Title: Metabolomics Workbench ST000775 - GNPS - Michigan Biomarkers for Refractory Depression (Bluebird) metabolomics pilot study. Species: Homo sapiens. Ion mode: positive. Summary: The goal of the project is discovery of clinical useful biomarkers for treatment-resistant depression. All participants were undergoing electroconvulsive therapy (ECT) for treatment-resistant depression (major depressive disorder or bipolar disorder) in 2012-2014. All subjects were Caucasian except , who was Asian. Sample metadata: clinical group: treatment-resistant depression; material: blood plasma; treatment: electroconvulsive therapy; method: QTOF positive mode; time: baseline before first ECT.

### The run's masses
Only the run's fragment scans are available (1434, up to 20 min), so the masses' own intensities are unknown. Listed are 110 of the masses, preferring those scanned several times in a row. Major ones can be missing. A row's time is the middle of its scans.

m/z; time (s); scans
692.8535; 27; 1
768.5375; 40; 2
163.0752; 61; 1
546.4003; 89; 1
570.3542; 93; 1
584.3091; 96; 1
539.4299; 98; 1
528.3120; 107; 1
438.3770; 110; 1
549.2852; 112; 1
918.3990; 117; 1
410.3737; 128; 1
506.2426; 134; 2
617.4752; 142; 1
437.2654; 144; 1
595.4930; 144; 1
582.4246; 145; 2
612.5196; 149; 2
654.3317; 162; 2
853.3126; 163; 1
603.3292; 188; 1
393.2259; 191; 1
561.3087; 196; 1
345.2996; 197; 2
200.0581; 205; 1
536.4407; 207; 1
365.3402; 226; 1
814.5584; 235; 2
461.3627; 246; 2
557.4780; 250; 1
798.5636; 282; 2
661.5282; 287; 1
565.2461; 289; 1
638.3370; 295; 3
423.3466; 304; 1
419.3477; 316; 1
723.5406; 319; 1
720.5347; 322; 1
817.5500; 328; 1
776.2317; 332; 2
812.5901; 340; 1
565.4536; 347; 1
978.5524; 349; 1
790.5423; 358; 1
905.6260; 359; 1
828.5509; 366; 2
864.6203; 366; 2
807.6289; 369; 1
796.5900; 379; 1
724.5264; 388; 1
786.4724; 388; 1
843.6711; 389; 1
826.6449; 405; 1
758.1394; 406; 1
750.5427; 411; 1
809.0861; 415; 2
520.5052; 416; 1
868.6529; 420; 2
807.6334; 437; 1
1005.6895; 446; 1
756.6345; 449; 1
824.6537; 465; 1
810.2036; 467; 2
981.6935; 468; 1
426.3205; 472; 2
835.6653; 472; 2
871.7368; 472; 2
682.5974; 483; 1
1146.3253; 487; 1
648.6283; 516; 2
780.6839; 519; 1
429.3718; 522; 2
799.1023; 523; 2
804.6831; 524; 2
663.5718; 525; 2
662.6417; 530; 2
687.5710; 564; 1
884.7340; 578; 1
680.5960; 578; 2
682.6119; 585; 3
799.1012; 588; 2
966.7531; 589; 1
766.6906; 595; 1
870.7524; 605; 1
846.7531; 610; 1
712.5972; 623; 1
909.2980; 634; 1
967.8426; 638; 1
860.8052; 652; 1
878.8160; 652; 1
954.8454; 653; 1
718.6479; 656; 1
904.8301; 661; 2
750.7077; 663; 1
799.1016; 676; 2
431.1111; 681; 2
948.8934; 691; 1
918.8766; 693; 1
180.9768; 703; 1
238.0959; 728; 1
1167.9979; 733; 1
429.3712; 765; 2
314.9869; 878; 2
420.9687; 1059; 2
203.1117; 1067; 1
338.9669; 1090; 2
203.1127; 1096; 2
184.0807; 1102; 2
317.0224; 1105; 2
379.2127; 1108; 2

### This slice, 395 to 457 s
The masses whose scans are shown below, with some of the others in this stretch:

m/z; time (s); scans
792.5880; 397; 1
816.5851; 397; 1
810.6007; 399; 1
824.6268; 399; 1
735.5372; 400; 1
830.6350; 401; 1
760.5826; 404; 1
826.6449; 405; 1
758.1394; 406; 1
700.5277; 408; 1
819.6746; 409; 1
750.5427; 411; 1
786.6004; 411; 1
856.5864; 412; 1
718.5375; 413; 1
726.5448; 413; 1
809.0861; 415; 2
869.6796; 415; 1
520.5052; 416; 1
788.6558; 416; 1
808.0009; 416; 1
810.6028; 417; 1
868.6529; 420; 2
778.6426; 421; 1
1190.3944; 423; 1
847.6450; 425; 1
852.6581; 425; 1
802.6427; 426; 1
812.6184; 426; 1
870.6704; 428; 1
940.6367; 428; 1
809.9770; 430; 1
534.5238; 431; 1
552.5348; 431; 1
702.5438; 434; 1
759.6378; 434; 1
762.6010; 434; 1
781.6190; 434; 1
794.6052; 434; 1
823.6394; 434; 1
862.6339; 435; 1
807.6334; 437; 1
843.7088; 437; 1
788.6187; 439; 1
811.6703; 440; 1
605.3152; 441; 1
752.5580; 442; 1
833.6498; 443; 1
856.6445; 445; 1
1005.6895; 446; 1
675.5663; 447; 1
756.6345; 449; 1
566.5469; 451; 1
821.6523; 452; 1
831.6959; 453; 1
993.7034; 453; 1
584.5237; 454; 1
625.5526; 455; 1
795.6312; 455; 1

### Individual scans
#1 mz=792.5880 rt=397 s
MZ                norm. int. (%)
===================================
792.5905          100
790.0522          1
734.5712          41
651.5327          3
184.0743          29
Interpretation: Level 3: PC O-38:6 | C46H82NO7P | [M+H]+.
Annotated peaks: m/z 792.5905 C46H83NO7P+ precursor; m/z 184.0743 C5H15NO4P+

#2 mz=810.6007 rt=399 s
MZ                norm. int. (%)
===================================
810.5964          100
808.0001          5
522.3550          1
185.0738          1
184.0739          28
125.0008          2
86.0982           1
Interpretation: Fragments are those of a phosphatidylcholine. Mass fits PC 38:4, C46H84NO8P, as [M+H]+. Only the total of carbons and double bonds is known.
Annotated peaks: m/z 810.5964 C46H85NO8P+ precursor; m/z 522.3550 C26H53NO7P+; m/z 184.0739 C5H15NO4P+; m/z 125.0008 C2H6O4P+

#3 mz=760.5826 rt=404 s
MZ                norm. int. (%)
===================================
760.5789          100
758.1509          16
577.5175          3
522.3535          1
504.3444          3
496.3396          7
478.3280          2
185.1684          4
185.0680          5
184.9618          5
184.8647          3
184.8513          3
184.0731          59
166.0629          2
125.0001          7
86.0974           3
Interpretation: PC 34:1, C42H82NO8P, [M+H]+; phosphatidylcholine by its class-specific fragments. Sum composition; the individual chains are not resolved.
Annotated peaks: m/z 760.5789 C42H83NO8P+ precursor; m/z 577.5175 C37H69O4+; m/z 504.3444 C26H51NO6P+; m/z 496.3396 C24H51NO7P+; m/z 184.0731 C5H15NO4P+; m/z 125.0001 C2H6O4P+; m/z 86.0974 C5H12N+

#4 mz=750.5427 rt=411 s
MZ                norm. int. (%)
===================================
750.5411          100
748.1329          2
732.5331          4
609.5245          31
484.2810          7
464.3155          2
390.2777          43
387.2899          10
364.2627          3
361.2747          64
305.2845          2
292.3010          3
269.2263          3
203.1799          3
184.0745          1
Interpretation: Likely formula C43H76NO7P ([M+H]+, ion C43H77NO7P+). Class: Glycerophospholipids.
Annotated peaks: m/z 750.5411 C43H77NO7P+ precursor; m/z 732.5331 C43H75NO6P+; m/z 609.5245 C41H69O3+; m/z 484.2810 C25H43NO6P+; m/z 387.2899 C25H39O3+; m/z 361.2747 C23H37O3+; m/z 292.3010 C20H38N+; m/z 269.2263 C20H29+; m/z 203.1799 C15H23+

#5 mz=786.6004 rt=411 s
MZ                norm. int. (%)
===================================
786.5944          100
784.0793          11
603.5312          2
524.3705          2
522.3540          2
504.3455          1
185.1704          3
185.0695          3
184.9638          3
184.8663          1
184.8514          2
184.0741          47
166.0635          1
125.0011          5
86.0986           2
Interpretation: phosphatidylcholine; PC 36:2; C44H84NO8P; [M+H]+. Sum composition; the individual chains are not resolved.
Annotated peaks: m/z 786.5944 C44H85NO8P+ precursor; m/z 524.3705 C26H55NO7P+; m/z 522.3540 C26H53NO7P+; m/z 184.0741 C5H15NO4P+; m/z 125.0011 C2H6O4P+

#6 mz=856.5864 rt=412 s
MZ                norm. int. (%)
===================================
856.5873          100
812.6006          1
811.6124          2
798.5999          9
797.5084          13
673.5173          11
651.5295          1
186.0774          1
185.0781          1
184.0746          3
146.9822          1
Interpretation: Likely formula C48H84NO8P ([M+Na]+, ion C48H84NNaO8P+).
Annotated peaks: m/z 856.5873 C48H84NNaO8P+ precursor; m/z 797.5084 C45H75NaO8P+; m/z 146.9822 C2H5NaO4P+

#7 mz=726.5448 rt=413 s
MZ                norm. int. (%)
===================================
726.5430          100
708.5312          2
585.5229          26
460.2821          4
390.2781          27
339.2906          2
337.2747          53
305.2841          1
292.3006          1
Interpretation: [M+H]+ of PE O-36:4, C41H76NO7P.
Annotated peaks: m/z 726.5430 C41H77NO7P+ precursor; m/z 585.5229 C39H69O3+; m/z 460.2821 C23H43NO6P+; m/z 337.2747 C21H37O3+

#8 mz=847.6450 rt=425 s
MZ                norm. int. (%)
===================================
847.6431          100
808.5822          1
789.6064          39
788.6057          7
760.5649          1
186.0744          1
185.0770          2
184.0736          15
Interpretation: Ion formula probably C50H89NO7P+. The selected precursor is its M+1 isotope peak.

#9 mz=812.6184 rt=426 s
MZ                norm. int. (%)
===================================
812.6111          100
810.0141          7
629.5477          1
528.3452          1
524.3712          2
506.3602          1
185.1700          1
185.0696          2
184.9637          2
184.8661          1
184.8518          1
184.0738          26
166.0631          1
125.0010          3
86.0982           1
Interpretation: Lipid: PC 38:3 (C46H86NO8P, [M+H]+). Only the total of carbons and double bonds is known.
Annotated peaks: m/z 812.6111 C46H87NO8P+ precursor; m/z 528.3452 C28H51NO6P+; m/z 524.3712 C26H55NO7P+; m/z 184.0738 C5H15NO4P+; m/z 125.0010 C2H6O4P+

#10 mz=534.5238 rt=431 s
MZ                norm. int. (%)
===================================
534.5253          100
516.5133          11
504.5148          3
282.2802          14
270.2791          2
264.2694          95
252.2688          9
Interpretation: The ion is C35H68NO2+.
Annotated peaks: m/z 534.5253 C35H68NO2+ precursor; m/z 516.5133 C35H66NO+; m/z 282.2802 C18H36NO+; m/z 264.2694 C18H34N+; m/z 252.2688 C17H34N+

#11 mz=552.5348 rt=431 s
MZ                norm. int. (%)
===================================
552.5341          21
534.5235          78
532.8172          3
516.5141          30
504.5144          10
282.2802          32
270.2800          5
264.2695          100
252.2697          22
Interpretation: [M+H]+ of Cer 18:1;O2/17:0, C35H69NO3 (rule-based lipid annotation). Double-bond positions are not determined.
Annotated peaks: m/z 552.5341 C35H70NO3+ precursor; m/z 534.5235 C35H68NO2+; m/z 516.5141 C35H66NO+; m/z 504.5144 C34H66NO+; m/z 282.2802 C18H36NO+; m/z 270.2800 C17H36NO+; m/z 264.2695 C18H34N+; m/z 252.2697 C17H34N+

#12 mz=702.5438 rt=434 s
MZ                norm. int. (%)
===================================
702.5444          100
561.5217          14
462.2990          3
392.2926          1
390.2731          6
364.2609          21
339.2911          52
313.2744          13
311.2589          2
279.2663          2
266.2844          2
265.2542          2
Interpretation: Likely formula C39H76NO7P ([M+H]+, ion C39H77NO7P+).
Annotated peaks: m/z 702.5444 C39H77NO7P+ precursor; m/z 462.2990 C23H45NO6P+; m/z 364.2609 C18H39NO4P+; m/z 339.2911 C21H39O3+; m/z 313.2744 C19H37O3+; m/z 311.2589 C19H35O3+

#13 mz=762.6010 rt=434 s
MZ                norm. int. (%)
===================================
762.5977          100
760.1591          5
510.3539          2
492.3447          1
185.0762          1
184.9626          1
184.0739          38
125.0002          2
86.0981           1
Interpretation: Lipid: PC 34:0 (C42H84NO8P, [M+H]+).
Annotated peaks: m/z 762.5977 C42H85NO8P+ precursor; m/z 510.3539 C25H53NO7P+; m/z 184.0739 C5H15NO4P+; m/z 125.0002 C2H6O4P+

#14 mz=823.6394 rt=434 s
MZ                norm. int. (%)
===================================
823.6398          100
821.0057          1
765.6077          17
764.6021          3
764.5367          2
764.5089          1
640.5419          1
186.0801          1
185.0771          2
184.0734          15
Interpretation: A weak lead: PC O-40:5, C48H88NO7P, [M+H]+. The selected precursor is its M+1 isotope peak.

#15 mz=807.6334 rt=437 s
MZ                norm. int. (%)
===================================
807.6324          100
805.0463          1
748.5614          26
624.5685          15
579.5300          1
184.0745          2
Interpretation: [M+Na]+ of SM 40:2;O2, C45H89N2O6P.
Annotated peaks: m/z 807.6324 C45H89N2NaO6P+ precursor; m/z 748.5614 C42H80NNaO6P+

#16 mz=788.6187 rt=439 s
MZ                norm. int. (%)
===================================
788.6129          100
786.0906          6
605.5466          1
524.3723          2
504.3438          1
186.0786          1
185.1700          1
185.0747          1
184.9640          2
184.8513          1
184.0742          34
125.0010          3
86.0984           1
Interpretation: [M+H]+ of PC 36:1, C44H86NO8P (rule-based lipid annotation). Only the total of carbons and double bonds is known.
Annotated peaks: m/z 788.6129 C44H87NO8P+ precursor; m/z 524.3723 C26H55NO7P+; m/z 184.0742 C5H15NO4P+; m/z 125.0010 C2H6O4P+

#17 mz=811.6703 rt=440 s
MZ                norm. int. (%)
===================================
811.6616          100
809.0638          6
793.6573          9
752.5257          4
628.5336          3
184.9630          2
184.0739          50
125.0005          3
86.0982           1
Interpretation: Fragments are those of a sphingomyelin. Mass fits SM 42:3;O2, C47H91N2O6P, as [M+H]+.
Annotated peaks: m/z 811.6616 C47H92N2O6P+ precursor; m/z 793.6573 C47H90N2O5P+; m/z 184.0739 C5H15NO4P+; m/z 125.0005 C2H6O4P+

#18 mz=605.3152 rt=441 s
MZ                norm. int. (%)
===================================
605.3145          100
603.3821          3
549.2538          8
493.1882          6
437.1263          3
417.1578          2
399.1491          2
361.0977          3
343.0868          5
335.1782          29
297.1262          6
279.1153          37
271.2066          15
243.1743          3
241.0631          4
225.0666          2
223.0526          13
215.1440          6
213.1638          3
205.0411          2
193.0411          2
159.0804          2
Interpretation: C33H50O6P2, [M+H]+: Bis (2,4-di-tert-butylphenyl) pentaerythritol diphosphite or an isomer (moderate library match). CC(C)(C)c1ccc(OP2OCC3(CO2)COP(Oc2ccc(C(C)(C)C)cc2C(C)(C)C)OC3)c(C(C)(C)C)c1.
Annotated peaks: m/z 605.3145 C33H51O6P2+ precursor; m/z 335.1782 C19H28O3P+; m/z 279.1153 C15H20O3P+; m/z 271.2066 C19H27O+; m/z 243.1743 C17H23O+; m/z 223.0526 C11H12O3P+; m/z 215.1440 C15H19O+; m/z 213.1638 C16H21+; m/z 159.0804 C11H11O+

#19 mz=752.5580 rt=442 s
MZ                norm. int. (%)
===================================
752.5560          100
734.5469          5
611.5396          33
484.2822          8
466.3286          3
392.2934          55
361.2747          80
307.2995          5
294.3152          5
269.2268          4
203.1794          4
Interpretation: [M+H]+ of PE O-38:5, C43H78NO7P.
Annotated peaks: m/z 752.5560 C43H79NO7P+ precursor; m/z 734.5469 C43H77NO6P+; m/z 611.5396 C41H71O3+; m/z 484.2822 C25H43NO6P+; m/z 361.2747 C23H37O3+; m/z 307.2995 C21H39O+; m/z 294.3152 C20H40N+; m/z 269.2268 C20H29+; m/z 203.1794 C15H23+

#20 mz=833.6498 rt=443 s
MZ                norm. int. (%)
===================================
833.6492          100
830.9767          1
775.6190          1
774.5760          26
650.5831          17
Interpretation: Comes out with scan 17, and the two masses fit one molecule, C47H91N2O6P, as [M+H]+ there and [M+Na]+ here. [M+Na]+ of SM 42:3;O2, C47H91N2O6P.
Annotated peaks: m/z 833.6492 C47H91N2NaO6P+ precursor; m/z 774.5760 C44H82NNaO6P+

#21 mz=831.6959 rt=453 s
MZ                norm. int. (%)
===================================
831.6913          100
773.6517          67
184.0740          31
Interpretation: Ion formula probably C47H96N2O7P+. Another ion of the same compound would help confirm this.
Annotated peaks: m/z 831.6913 C47H96N2O7P+ precursor; m/z 773.6517 C44H90N2O6P+; m/z 184.0740 C5H15NO4P+

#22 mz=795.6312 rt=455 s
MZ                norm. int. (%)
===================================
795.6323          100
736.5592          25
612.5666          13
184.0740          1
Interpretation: Likely formula C44H89N2O6P ([M+Na]+, ion C44H89N2NaO6P+). Class: Sphingolipids.
Annotated peaks: m/z 795.6323 C44H89N2NaO6P+ precursor; m/z 736.5592 C41H80NNaO6P+

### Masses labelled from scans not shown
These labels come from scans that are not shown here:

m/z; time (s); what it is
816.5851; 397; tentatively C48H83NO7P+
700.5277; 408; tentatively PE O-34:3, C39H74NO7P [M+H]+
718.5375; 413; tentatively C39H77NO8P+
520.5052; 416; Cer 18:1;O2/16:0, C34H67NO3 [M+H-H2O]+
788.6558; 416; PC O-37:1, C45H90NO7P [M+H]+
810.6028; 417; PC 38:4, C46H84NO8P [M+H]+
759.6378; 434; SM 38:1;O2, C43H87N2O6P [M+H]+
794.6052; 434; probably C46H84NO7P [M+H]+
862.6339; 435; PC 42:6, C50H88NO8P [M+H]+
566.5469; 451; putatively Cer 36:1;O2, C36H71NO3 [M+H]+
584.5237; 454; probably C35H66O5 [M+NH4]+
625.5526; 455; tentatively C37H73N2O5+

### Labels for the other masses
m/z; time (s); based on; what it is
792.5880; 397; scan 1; PC O-38:6, C46H82NO7P [M+H]+
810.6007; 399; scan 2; PC 38:4, C46H84NO8P [M+H]+
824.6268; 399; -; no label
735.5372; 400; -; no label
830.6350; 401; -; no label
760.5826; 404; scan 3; PC 34:1, C42H82NO8P [M+H]+
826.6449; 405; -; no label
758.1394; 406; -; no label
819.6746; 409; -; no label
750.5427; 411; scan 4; probably C43H76NO7P [M+H]+
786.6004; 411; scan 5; PC 36:2, C44H84NO8P [M+H]+
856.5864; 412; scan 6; probably C48H84NO8P [M+Na]+
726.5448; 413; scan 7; PE O-36:4, C41H76NO7P [M+H]+
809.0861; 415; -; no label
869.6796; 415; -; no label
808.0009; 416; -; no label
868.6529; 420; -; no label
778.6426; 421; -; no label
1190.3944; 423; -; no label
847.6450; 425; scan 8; perhaps an isotope peak of C50H89NO7P+
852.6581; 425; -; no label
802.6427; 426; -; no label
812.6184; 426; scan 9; PC 38:3, C46H86NO8P [M+H]+
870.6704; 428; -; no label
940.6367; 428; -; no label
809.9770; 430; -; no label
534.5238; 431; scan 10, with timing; probably [M+H-H2O]+ of the molecule that gives 552.5348 (Cer 18:1;O2/17:0)
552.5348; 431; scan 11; Cer 18:1;O2/17:0, C35H69NO3 [M+H]+
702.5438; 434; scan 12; probably C39H76NO7P [M+H]+
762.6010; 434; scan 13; PC 34:0, C42H84NO8P [M+H]+
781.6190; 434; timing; probably [M+Na]+ of the molecule that gives 759.6378 (SM 38:1;O2)
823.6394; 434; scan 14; perhaps an isotope peak of C48H89NO7P+
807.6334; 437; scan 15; SM 40:2;O2, C45H89N2O6P [M+Na]+
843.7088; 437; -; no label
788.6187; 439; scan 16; PC 36:1, C44H86NO8P [M+H]+
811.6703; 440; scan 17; SM 42:3;O2, C47H91N2O6P [M+H]+
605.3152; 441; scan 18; tentatively Bis (2,4-di-tert-butylphenyl) pentaerythritol diphosphite or an isomer, C33H50O6P2 [M+H]+, usually a lab contaminant
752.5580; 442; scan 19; PE O-38:5, C43H78NO7P [M+H]+
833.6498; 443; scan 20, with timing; probably [M+Na]+ of the molecule that gives 811.6703 (SM 42:3;O2)
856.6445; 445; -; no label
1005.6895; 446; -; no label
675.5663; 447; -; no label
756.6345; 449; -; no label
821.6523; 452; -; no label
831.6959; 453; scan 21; tentatively C47H96N2O7P+
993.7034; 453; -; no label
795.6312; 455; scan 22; probably C44H89N2O6P [M+Na]+

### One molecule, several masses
- At 431 s, 2 masses probably come from one molecule, Cer 18:1;O2/17:0 (C35H69NO3): 552.5348 [M+H]+ and 534.5238 [M+H-H2O]+.
- At 434 s, 2 masses probably come from one molecule, SM 38:1;O2 (C43H87N2O6P): 759.6378 [M+H]+ and 781.6190 [M+Na]+.
- At 440 s, 2 masses probably come from one molecule, SM 42:3;O2 (C47H91N2O6P): 811.6703 [M+H]+ and 833.6498 [M+Na]+.